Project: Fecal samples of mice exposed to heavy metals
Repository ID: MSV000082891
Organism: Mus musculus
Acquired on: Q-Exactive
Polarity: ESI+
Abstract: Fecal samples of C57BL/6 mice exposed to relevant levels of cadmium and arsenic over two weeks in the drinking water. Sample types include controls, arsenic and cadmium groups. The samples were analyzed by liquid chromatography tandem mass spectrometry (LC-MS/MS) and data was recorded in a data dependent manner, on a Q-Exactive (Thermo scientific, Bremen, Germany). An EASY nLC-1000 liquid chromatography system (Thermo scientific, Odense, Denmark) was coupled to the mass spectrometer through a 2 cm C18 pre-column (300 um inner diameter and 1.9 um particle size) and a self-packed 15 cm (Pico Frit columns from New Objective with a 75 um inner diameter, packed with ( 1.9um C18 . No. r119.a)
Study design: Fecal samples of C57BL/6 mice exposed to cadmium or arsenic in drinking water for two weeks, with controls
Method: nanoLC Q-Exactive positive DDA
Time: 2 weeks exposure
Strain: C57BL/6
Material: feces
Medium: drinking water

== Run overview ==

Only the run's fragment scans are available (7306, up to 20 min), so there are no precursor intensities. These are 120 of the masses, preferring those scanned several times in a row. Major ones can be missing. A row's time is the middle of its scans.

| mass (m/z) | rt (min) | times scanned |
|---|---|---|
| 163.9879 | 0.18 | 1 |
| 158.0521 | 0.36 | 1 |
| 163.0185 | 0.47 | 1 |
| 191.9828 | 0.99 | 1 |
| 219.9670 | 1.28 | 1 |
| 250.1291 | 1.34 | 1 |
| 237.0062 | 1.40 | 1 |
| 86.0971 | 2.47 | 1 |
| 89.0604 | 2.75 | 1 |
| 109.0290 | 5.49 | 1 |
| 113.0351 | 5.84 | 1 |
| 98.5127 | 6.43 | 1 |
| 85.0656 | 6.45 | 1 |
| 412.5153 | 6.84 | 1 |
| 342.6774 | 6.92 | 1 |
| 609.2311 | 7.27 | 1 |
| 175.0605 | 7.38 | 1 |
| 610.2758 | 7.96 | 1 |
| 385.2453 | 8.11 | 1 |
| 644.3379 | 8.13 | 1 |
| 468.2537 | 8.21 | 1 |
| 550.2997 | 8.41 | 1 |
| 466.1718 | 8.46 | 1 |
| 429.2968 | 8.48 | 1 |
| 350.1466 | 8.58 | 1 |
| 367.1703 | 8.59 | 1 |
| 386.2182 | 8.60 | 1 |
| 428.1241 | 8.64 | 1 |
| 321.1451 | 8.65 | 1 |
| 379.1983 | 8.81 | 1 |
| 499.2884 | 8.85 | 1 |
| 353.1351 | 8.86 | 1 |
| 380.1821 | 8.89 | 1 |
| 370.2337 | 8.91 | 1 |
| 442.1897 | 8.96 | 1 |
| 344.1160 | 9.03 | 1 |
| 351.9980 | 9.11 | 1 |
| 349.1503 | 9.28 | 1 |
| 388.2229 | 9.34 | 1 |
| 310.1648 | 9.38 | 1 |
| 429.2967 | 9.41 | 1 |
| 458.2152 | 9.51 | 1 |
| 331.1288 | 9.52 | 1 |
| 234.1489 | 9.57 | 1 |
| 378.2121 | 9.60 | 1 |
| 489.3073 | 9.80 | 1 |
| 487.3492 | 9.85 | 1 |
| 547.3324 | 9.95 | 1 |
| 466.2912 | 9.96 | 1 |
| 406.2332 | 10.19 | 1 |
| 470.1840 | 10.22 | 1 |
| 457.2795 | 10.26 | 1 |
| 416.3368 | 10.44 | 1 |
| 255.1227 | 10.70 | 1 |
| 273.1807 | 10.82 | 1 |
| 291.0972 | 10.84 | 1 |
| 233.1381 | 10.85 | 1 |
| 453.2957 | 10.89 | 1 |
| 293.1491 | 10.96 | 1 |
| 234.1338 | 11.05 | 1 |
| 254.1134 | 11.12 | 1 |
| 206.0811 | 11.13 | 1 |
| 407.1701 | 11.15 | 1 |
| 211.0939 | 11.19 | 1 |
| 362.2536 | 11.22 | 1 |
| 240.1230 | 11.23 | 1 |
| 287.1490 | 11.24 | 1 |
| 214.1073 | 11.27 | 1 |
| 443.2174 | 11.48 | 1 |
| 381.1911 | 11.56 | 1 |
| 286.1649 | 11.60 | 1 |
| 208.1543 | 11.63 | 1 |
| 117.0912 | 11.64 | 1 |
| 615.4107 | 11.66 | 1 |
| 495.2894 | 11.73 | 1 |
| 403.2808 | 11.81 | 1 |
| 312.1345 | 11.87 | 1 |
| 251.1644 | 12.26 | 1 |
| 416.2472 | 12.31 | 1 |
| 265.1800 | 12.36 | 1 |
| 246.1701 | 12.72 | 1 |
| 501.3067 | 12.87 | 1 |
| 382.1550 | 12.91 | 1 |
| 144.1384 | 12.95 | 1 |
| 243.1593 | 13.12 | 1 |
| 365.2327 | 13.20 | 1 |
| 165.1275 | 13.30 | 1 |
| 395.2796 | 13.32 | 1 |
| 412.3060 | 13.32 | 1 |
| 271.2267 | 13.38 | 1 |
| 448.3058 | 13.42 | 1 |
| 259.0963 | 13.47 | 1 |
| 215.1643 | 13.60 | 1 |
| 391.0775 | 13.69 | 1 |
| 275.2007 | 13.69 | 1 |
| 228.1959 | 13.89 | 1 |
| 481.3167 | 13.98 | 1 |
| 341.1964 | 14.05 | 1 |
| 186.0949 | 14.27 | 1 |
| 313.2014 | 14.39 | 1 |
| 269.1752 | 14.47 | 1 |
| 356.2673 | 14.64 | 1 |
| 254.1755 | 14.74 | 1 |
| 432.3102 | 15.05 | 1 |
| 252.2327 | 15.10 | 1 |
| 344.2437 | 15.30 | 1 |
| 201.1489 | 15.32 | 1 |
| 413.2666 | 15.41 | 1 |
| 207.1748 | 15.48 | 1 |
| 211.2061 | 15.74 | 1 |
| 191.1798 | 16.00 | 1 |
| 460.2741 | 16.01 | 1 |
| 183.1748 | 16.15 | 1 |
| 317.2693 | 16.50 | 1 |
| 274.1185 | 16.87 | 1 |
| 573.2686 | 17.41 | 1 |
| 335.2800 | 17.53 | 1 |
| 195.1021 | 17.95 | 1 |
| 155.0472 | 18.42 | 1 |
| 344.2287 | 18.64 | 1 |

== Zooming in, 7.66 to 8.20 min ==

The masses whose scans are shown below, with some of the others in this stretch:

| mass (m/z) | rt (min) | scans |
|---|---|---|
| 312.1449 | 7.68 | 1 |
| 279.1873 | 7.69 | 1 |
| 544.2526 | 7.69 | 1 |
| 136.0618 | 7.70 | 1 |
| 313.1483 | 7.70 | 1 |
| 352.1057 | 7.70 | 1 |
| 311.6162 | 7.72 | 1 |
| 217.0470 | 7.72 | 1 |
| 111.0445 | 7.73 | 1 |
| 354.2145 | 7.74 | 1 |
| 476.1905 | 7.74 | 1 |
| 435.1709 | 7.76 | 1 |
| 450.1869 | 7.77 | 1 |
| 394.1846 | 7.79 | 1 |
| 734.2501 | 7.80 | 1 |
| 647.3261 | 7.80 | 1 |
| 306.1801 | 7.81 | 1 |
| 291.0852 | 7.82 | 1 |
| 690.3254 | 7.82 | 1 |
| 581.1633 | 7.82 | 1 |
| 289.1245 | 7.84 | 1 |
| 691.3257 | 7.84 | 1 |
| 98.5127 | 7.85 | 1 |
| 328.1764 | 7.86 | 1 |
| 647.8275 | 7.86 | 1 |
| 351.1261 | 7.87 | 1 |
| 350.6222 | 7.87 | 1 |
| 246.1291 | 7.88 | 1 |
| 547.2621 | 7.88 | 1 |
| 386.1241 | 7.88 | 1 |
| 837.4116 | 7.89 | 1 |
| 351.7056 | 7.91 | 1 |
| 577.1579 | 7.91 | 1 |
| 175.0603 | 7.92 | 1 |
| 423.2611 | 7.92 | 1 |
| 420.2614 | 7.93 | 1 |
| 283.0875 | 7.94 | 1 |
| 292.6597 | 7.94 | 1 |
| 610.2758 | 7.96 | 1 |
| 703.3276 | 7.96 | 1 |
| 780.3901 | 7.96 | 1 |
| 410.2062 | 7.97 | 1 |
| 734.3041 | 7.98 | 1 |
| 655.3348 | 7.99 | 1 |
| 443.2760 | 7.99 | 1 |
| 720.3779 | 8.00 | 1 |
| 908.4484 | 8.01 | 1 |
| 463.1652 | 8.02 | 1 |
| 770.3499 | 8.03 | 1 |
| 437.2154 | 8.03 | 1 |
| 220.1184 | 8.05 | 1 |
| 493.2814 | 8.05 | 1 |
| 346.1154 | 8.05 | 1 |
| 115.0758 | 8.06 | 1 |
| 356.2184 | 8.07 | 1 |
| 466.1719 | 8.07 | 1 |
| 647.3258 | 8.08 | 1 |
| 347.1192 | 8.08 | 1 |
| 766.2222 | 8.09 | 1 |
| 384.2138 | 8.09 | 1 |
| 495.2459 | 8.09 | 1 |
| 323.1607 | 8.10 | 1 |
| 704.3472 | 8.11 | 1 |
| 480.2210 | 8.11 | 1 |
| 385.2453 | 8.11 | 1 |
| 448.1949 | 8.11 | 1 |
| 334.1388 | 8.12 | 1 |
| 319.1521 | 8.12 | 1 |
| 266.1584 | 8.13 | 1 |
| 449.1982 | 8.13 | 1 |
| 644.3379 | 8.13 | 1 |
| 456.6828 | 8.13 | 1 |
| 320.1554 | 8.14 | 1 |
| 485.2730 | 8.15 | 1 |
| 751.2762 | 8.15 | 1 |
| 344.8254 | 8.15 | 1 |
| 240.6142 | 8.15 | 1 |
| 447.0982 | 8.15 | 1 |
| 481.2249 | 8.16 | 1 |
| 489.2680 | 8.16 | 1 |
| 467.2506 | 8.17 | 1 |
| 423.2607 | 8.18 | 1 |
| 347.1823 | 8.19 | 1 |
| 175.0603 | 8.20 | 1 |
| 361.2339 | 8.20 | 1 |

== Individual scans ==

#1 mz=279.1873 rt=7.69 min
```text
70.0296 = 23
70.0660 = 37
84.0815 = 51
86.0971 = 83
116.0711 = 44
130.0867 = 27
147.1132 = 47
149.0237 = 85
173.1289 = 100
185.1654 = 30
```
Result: Small ions: 147.1132 C6H15N2O2+, 116.0711 C5H10NO2+, 86.0971 C5H12N+, 84.0815 C5H10N+, 70.0660 C4H8N+. Commonly read as 86.0971 (leucine or isoleucine immonium), 84.0815 (lysine or pipecolate immonium), 70.0660 (proline immonium), though other structures fit.

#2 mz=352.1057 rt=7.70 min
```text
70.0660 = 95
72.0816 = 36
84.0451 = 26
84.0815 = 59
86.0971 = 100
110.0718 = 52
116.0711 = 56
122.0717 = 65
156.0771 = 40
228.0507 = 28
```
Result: Small ions: 156.0771 C6H10N3O2+, 116.0711 C5H10NO2+, 86.0971 C5H12N+, 84.0815 C5H10N+, 70.0660 C4H8N+. Commonly read as 86.0971 (leucine or isoleucine immonium), 84.0815 (lysine or pipecolate immonium), 70.0660 (proline immonium), though other structures fit.

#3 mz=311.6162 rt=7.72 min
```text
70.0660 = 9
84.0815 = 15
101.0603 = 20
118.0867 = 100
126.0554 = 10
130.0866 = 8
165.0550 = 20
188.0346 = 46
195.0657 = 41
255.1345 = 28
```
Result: Small ions: 101.0603 C5H9O2+, 84.0815 C5H10N+, 70.0660 C4H8N+.

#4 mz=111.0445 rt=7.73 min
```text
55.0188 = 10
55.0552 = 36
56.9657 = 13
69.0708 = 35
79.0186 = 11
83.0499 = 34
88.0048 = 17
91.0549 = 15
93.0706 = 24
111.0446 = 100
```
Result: Mass differences fit CO to 83.0499, CH4O to 79.0186. Assigned product ions: 83.0499 C5H7O+, 55.0552 C4H7+. Ion formula probably C6H7O2+. Possibly formed in the source.

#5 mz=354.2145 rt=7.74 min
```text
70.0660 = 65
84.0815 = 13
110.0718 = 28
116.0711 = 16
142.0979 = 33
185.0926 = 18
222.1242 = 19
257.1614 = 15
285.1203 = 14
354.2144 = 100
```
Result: Fragment formulas: 222.1242 C11H16N3O2+, 142.0979 C6H12N3O+, 110.0718 C5H8N3+, 70.0660 C4H8N+. Likely formula C16H27N5O4 ([M+H]+, ion C16H28N5O4+).

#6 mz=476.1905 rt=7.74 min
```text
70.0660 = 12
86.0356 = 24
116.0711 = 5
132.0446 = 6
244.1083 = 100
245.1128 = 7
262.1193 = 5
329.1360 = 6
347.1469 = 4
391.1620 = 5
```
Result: Small ions: 116.0711 C5H10NO2+, 70.0660 C4H8N+. Ranked ion formulas (unconfirmed): C19H30N3O11+, score 0.25.

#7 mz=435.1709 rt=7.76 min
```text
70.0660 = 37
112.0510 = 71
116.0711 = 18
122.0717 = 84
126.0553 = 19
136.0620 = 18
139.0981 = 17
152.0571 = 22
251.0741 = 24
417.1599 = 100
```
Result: Assigned product ions: 417.1599 C18H19F2N8O2+, 122.0717 C6H8N3+, 112.0510 C4H6N3O+. Formula C18H20F2N8O3 ([M+H]+), rings plus double bonds: 12. No structure assigned.

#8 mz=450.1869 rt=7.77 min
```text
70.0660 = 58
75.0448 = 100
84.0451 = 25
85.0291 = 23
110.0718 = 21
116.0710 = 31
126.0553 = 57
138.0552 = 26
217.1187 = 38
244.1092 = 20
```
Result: Small ions: 116.0710 C5H10NO2+, 85.0291 C4H5O2+, 84.0451 C4H6NO+, 75.0448 C3H7O2+, 70.0660 C4H8N+. Commonly read as 84.0451 (glutamate or glutamine fragment), 70.0660 (proline immonium), though other structures fit. Ranked ion formulas (unconfirmed): C21H28N3O8+, score 0.26.

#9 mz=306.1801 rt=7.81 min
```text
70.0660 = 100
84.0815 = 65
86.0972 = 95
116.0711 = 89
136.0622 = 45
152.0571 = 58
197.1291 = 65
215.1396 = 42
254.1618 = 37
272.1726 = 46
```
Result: Small ions: 116.0711 C5H10NO2+, 86.0972 C5H12N+, 84.0815 C5H10N+, 70.0660 C4H8N+. Commonly read as 86.0972 (leucine or isoleucine immonium), 84.0815 (lysine or pipecolate immonium), 70.0660 (proline immonium), though other structures fit.

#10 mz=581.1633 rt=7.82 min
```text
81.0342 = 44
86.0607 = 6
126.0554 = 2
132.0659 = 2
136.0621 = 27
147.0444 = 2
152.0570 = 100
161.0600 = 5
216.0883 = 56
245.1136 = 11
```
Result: Fragment formulas: 136.0621 C5H6N5+, 86.0607 C4H8NO+, 81.0342 C5H5O+. Likely formula C20H25N10O9P ([M+H]+, ion C20H26N10O9P+).
Chance of each structure for C20H25N10O9P [M+H]+:
  25% Nc1nc2c(ncn2C2CC(O)C(COP(=O)(O)OC3CC(n4cnc5c(N)ncnc54)OC3CO)O2)c(=O)[nH]1
  20% Nc1nc2c(ncn2C2CC(O)C(COP(=O)(O)OCC3OC(n4cnc5c(N)ncnc54)CC3O)O2)c(=O)[nH]1
  6% Nc1nc2c(ncn2C2CC(OP(=O)(O)OCC3OC(n4cnc5c(N)ncnc54)CC3O)C(CO)O2)c(=O)[nH]1
  4% Nc1nc2c(ncn2C2OC(CO)CC2OP(=O)(O)OCC2OC(n3cnc4c(N)ncnc43)CC2O)c(=O)[nH]1
  45% none of these

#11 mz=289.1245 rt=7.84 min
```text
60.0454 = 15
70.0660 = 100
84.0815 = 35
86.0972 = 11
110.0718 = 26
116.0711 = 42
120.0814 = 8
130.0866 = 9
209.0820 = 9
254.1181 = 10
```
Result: Small ions: 86.0972 C5H12N+, 84.0815 C5H10N+, 70.0660 C4H8N+, 60.0454 C2H6NO+. Commonly read as 84.0815 (lysine or pipecolate immonium), 70.0660 (proline immonium), though other structures fit.

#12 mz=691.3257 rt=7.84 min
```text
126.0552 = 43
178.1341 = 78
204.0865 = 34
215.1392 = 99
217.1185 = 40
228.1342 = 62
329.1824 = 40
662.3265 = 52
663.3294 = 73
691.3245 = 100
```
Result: Ranked ion formulas (unconfirmed): C26H51N4O17+, score 0.41.

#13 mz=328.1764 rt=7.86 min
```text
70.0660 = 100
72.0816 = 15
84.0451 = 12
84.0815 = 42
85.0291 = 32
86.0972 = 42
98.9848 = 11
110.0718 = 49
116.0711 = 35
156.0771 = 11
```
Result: Small ions: 116.0711 C5H10NO2+, 86.0972 C5H12N+, 85.0291 C4H5O2+, 84.0815 C5H10N+, 70.0660 C4H8N+. Commonly read as 86.0972 (leucine or isoleucine immonium), 84.0815 (lysine or pipecolate immonium), 70.0660 (proline immonium), though other structures fit.

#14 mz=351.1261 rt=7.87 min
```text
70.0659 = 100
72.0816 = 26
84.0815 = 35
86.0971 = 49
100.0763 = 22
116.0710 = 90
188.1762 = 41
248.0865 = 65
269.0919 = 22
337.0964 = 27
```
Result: Small ions: 116.0710 C5H10NO2+, 86.0971 C5H12N+, 84.0815 C5H10N+, 72.0816 C4H10N+, 70.0659 C4H8N+. Commonly read as 86.0971 (leucine or isoleucine immonium), 84.0815 (lysine or pipecolate immonium), 70.0659 (proline immonium), though other structures fit.

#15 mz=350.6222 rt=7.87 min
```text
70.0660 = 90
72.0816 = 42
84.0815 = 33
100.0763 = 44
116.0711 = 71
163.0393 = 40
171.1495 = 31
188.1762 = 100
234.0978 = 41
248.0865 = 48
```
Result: Small ions: 116.0711 C5H10NO2+, 100.0763 C5H10NO+, 84.0815 C5H10N+, 72.0816 C4H10N+, 70.0660 C4H8N+. Commonly read as 84.0815 (lysine or pipecolate immonium), 70.0660 (proline immonium), though other structures fit.

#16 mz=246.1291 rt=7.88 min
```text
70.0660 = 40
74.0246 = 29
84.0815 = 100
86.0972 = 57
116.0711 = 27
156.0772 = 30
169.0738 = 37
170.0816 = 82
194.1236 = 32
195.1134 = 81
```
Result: Small ions: 156.0772 C6H10N3O2+, 86.0972 C5H12N+, 84.0815 C5H10N+, 74.0246 C2H4NO2+, 70.0660 C4H8N+. Commonly read as 86.0972 (leucine or isoleucine immonium), 84.0815 (lysine or pipecolate immonium), 70.0660 (proline immonium), though other structures fit.

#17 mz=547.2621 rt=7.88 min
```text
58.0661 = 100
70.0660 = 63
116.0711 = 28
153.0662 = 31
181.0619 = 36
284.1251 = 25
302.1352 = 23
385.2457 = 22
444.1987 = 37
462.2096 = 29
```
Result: Small ions: 116.0711 C5H10NO2+, 70.0660 C4H8N+, 58.0661 C3H8N+. Commonly read as 70.0660 (proline immonium), though other structures fit.

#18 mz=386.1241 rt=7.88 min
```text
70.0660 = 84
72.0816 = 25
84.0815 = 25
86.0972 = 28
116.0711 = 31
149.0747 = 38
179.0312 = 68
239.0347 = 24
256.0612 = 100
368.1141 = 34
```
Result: Mass differences fit H2O to 368.1141. Small ions: 116.0711 C5H10NO2+, 86.0972 C5H12N+, 84.0815 C5H10N+, 72.0816 C4H10N+, 70.0660 C4H8N+. Commonly read as 86.0972 (leucine or isoleucine immonium), 84.0815 (lysine or pipecolate immonium), 70.0660 (proline immonium), though other structures fit. Ranked ion formulas (unconfirmed): C12H24N3O9S+, score 0.38.

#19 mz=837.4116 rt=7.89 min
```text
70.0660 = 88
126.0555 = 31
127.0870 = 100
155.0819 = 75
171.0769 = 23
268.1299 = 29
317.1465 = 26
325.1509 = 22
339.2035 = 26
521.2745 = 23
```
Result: Small ions: 171.0769 C7H11N2O3+, 70.0660 C4H8N+. Commonly read as 70.0660 (proline immonium), though other structures fit.

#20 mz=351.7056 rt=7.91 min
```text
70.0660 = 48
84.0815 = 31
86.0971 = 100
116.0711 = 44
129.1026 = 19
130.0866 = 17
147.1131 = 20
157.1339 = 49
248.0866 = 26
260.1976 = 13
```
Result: Small ions: 147.1131 C6H15N2O2+, 116.0711 C5H10NO2+, 86.0971 C5H12N+, 84.0815 C5H10N+, 70.0660 C4H8N+. Commonly read as 86.0971 (leucine or isoleucine immonium), 84.0815 (lysine or pipecolate immonium), 70.0660 (proline immonium), though other structures fit.

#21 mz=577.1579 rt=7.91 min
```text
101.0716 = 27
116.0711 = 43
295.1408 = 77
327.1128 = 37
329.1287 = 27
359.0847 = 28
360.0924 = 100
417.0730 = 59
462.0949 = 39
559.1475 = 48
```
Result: Mass differences fit H2O to 559.1475. Small ions: 116.0711 C5H10NO2+, 101.0716 C4H9N2O+. Ranked ion formulas (unconfirmed): C31H26N2NaO8+, score 0.20; C28H25N4O10+, score 0.11.

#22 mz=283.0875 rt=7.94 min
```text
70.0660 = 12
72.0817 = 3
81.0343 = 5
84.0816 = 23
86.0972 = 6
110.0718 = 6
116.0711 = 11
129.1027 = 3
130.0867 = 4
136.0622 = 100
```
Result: Small ions: 116.0711 C5H10NO2+, 86.0972 C5H12N+, 84.0816 C5H10N+, 70.0660 C4H8N+. Commonly read as 84.0816 (lysine or pipecolate immonium), though other structures fit.

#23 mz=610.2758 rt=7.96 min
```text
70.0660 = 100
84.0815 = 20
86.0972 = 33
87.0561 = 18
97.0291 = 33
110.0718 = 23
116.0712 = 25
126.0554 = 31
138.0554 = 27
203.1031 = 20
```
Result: Small ions: 116.0712 C5H10NO2+, 97.0291 C5H5O2+, 86.0972 C5H12N+, 84.0815 C5H10N+, 70.0660 C4H8N+. Commonly read as 86.0972 (leucine or isoleucine immonium), 84.0815 (lysine or pipecolate immonium), 70.0660 (proline immonium), though other structures fit.

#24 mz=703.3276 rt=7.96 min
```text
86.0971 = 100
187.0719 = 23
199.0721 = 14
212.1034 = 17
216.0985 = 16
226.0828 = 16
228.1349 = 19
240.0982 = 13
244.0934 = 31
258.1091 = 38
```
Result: Fragment formulas: 258.1091 C10H16N3O5+, 244.0934 C9H14N3O5+, 86.0971 C5H12N+. Ion formula probably C28H47N8O13+.
Chance of each structure for C28H46N8O13 [M+H]+:
  21% CC(C)CC(NC(=O)C(C)N)C(=O)NC(CC(=O)O)C(=O)NC(C)C(=O)NCCC(=O)NC(CCC(=O)O)C(=O)NC(CC(=O)O)C(N)=O
  11% CC(C)CC(NC(=O)C(C)N)C(=O)NC(CC(=O)NC(C)C(=O)NCCC(=O)NC(CCC(=O)NC(CC(=O)O)C(N)=O)C(=O)O)C(=O)O
  5% CC(C)CC(N)C(=O)NC(CC(=O)O)C(=O)NC(CCC(=O)O)C(=O)NC(CCC(N)=O)C(=O)NC(C)C(=O)NC(CCC(N)=O)C(=O)O
  63% none of these

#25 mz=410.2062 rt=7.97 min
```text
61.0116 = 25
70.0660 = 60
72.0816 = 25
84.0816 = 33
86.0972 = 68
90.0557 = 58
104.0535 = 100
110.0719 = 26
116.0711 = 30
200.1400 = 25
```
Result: Small ions: 116.0711 C5H10NO2+, 90.0557 C3H8NO2+, 86.0972 C5H12N+, 84.0816 C5H10N+, 70.0660 C4H8N+. Commonly read as 86.0972 (leucine or isoleucine immonium), 84.0816 (lysine or pipecolate immonium), 70.0660 (proline immonium), though other structures fit.

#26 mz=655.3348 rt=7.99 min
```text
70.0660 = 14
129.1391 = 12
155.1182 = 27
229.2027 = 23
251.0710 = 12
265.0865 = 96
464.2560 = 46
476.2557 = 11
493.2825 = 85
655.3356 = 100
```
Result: Mass differences fit C6H10O5 to 493.2825. Peaks explained: 464.2560 C27H34N3O4+, 265.0865 C17H13O3+, 229.2027 C11H25N4O+, 155.1182 C8H15N2O+. Likely formula C34H46N4O9 ([M+H]+, ion C34H47N4O9+).

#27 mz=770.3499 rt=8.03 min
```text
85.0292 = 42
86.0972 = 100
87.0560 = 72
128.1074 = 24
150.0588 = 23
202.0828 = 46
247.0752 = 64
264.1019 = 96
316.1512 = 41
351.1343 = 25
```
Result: Small ions: 87.0560 C3H7N2O+, 86.0972 C5H12N+, 85.0292 C4H5O2+. Commonly read as 86.0972 (leucine or isoleucine immonium), though other structures fit.

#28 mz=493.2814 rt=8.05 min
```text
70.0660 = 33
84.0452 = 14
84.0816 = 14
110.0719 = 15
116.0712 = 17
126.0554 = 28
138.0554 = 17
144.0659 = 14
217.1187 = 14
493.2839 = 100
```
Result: Ion formula probably C28H37N4O4+. This spectrum alone may not be enough to confirm it.
Chance of each structure for C28H36N4O4 [M+H]+:
  27% O=C1C2c3cc(ccc3OC2c2ccc(O)cc2)C2CC(O)=NCCCN1CCCCNCCCN2
  4% O=C1CC2NCCCNCCCCN(CCCN1)C(=O)C=Cc1ccc(O)c(c1)Oc1ccc2cc1
  69% none of these

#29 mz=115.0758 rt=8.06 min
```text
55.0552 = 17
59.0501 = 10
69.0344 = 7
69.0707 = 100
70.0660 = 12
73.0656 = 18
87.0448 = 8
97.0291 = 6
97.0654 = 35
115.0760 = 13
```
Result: Mass differences fit H2O to 97.0654, C2H2O to 73.0656, CH2O2 to 69.0707, C2H4O2 to 55.0552. Small ions: 97.0654 C6H9O+, 73.0656 C4H9O+, 70.0660 C4H8N+, 69.0707 C5H9+, 55.0552 C4H7+.

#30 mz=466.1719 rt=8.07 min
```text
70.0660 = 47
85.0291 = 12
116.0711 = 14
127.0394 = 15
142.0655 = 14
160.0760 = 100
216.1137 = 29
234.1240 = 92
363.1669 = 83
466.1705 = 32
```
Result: Mass differences fit C12H20O10 to 142.0655. Small ions: 142.0655 C10H8N+, 116.0711 C5H10NO2+, 85.0291 C4H5O2+, 70.0660 C4H8N+. Commonly read as 70.0660 (proline immonium), though other structures fit.

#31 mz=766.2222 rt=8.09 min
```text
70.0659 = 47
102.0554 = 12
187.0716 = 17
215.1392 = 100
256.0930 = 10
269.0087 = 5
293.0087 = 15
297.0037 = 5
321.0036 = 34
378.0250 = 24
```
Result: Small ions: 102.0554 C4H8NO2+, 70.0659 C4H8N+. Commonly read as 70.0659 (proline immonium), though other structures fit.

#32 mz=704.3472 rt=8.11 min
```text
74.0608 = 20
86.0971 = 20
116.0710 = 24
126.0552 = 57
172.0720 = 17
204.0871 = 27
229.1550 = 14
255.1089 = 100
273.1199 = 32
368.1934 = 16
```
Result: Fragment formulas: 204.0871 C8H14NO5+, 126.0552 C6H8NO2+, 116.0710 C5H10NO2+. Likely formula C29H49N7O13 ([M+H]+, ion C29H50N7O13+).

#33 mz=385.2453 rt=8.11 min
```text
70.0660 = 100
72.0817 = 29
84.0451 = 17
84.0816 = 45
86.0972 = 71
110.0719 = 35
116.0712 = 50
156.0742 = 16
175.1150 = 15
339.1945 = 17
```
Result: Likely formula C18H32N4O5 ([M+H]+, ion C18H33N4O5+). This scan alone may not settle the call.

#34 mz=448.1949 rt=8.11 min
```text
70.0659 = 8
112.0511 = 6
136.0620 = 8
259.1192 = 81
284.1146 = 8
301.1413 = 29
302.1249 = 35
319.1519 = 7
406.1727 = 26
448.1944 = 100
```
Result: Assigned ions: 406.1727 C18H24N5O6+, 302.1249 C14H16N5O3+, 70.0659 C4H8N+. Likely formula C19H25N7O6 ([M+H]+, ion C19H26N7O6+).
Chance of each structure for C19H25N7O6 [M+H]+:
  14% NC1=NC2NCC(CNc3ccc(C(=O)NC(CCC(=O)O)C(=O)O)cc3)NC2C(=O)N1
  3% NC1(CNc2ccc(C(=O)NC(CCC(=O)O)C(=O)O)cc2)NC(=O)C2=C(NCCN2)N1
  83% none of these

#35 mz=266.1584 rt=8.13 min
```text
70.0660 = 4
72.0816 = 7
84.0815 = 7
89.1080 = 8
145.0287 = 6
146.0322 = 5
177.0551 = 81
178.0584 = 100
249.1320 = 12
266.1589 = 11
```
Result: Mass differences fit NH3 to 249.1320. Small ions: 89.1080 C4H13N2+, 84.0815 C5H10N+, 72.0816 C4H10N+.

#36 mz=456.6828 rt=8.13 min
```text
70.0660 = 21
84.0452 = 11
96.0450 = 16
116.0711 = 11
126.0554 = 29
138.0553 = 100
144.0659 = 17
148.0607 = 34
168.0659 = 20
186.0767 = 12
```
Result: Small ions: 144.0659 C6H10NO3+, 116.0711 C5H10NO2+, 96.0450 C5H6NO+, 84.0452 C4H6NO+, 70.0660 C4H8N+. Commonly read as 70.0660 (proline immonium), though other structures fit.

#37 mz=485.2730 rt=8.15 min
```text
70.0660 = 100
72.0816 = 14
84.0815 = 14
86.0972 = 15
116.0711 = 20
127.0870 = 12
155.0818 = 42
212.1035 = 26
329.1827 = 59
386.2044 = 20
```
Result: Peaks explained: 329.1827 C14H25N4O5+, 155.0818 C7H11N2O2+, 70.0660 C4H8N+. Likely formula C21H36N6O7 ([M+H]+, ion C21H37N6O7+).

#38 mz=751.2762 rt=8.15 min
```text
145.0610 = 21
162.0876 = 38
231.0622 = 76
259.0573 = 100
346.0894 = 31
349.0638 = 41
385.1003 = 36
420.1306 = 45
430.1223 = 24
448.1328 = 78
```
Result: Small ions: 145.0610 C5H9N2O3+.

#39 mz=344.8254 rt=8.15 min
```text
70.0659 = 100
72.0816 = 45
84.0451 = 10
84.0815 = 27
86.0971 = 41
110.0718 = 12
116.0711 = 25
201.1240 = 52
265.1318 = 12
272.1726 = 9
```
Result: Small ions: 116.0711 C5H10NO2+, 86.0971 C5H12N+, 84.0815 C5H10N+, 72.0816 C4H10N+, 70.0659 C4H8N+. Commonly read as 86.0971 (leucine or isoleucine immonium), 84.0815 (lysine or pipecolate immonium), 70.0659 (proline immonium), though other structures fit.

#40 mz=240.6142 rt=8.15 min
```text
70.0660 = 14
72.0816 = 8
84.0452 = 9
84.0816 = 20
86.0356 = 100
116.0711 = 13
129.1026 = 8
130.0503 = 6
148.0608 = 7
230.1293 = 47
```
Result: Not annotated.

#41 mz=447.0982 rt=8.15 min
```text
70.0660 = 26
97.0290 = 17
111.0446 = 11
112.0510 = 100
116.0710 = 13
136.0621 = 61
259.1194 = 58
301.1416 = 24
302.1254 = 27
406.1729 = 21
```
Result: Small ions: 116.0710 C5H10NO2+, 97.0290 C5H5O2+, 70.0660 C4H8N+. Commonly read as 70.0660 (proline immonium), though other structures fit.

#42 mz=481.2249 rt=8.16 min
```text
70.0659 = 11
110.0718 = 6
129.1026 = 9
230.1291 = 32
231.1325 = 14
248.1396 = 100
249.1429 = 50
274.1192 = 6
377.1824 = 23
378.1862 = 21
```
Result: Small ions: 70.0659 C4H8N+.

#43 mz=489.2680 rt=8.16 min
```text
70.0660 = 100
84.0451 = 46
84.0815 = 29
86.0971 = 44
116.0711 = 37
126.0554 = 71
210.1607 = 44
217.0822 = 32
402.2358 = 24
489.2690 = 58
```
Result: Small ions: 116.0711 C5H10NO2+, 86.0971 C5H12N+, 84.0815 C5H10N+, 84.0451 C4H6NO+, 70.0660 C4H8N+. Commonly read as 86.0971 (leucine or isoleucine immonium), 84.0815 (lysine or pipecolate immonium), 84.0451 (glutamate or glutamine fragment), though other structures fit.

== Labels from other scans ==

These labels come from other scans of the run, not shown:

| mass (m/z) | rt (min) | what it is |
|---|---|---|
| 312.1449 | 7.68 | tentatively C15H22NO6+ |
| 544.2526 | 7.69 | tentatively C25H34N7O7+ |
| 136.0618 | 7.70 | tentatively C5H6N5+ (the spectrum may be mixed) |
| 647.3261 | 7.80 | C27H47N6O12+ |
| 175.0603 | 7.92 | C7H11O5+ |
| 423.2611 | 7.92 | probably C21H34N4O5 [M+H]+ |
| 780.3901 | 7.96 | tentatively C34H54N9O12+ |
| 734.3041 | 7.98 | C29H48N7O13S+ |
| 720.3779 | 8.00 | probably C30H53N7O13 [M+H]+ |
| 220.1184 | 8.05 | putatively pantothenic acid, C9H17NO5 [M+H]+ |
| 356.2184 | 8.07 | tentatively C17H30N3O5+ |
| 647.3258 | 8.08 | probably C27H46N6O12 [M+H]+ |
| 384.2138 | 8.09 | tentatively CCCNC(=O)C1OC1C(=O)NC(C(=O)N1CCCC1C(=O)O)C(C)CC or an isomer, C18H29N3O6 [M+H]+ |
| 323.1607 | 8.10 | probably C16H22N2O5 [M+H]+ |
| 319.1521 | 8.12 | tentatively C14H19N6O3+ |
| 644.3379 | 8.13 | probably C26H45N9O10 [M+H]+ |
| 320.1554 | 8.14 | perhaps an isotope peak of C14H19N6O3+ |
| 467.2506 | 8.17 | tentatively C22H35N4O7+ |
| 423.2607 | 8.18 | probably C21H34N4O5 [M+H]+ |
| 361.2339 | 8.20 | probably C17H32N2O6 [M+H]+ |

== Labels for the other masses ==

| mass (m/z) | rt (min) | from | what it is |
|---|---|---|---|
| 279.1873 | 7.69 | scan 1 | unlabelled |
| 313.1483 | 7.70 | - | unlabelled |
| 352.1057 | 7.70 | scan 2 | unlabelled |
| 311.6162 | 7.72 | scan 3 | unlabelled |
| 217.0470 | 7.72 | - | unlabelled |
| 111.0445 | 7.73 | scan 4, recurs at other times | tentatively C6H7O2+ (perhaps background, or a peak's tail) |
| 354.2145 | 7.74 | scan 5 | probably C16H27N5O4 [M+H]+ |
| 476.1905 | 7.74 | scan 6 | unlabelled |
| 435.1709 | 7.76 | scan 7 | probably C18H20F2N8O3 [M+H]+ |
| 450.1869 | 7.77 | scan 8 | unlabelled |
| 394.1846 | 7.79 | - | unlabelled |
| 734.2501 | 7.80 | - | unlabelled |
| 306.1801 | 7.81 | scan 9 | unlabelled |
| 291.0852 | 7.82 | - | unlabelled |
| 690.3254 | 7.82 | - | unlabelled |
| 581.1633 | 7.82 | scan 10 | probably C20H25N10O9P [M+H]+ |
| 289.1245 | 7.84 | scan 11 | unlabelled |
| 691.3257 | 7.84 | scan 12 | unlabelled |
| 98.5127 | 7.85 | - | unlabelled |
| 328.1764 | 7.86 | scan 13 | unlabelled |
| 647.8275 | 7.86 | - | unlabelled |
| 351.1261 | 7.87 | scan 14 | unlabelled |
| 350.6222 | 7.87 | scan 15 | unlabelled |
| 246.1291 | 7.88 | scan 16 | unlabelled |
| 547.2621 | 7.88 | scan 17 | unlabelled |
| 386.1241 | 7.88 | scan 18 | unlabelled |
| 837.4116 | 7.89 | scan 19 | unlabelled |
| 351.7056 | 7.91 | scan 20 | unlabelled |
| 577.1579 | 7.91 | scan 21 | unlabelled |
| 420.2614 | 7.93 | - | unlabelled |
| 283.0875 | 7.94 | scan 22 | unlabelled |
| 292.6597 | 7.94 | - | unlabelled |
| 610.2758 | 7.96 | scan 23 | unlabelled |
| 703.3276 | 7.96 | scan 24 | tentatively C28H47N8O13+ |
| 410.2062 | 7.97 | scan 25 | unlabelled |
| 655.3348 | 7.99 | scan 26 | probably C34H46N4O9 [M+H]+ |
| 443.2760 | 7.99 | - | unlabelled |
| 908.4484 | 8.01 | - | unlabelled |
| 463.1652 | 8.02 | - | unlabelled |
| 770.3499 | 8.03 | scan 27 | unlabelled |
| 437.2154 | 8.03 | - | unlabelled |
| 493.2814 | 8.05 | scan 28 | tentatively C28H37N4O4+ |
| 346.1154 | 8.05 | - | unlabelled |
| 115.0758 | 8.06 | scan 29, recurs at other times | unlabelled (perhaps background, or a peak's tail) |
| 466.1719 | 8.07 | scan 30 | unlabelled |
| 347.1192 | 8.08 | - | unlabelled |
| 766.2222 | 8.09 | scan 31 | unlabelled |
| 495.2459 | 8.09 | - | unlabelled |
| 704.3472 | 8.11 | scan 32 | probably C29H49N7O13 [M+H]+ |
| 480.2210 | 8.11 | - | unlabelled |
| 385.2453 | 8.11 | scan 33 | probably C18H32N4O5 [M+H]+ |
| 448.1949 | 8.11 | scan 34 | probably C19H25N7O6 [M+H]+ |
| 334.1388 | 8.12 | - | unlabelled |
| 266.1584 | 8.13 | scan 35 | unlabelled |
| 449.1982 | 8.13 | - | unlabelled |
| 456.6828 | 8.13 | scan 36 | unlabelled |
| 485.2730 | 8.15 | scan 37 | probably C21H36N6O7 [M+H]+ |
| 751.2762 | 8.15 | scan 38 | unlabelled |
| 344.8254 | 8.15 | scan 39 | unlabelled |
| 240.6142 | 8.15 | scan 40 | unlabelled |
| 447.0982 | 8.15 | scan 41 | unlabelled |
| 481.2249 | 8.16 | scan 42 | unlabelled |
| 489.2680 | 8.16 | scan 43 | unlabelled |
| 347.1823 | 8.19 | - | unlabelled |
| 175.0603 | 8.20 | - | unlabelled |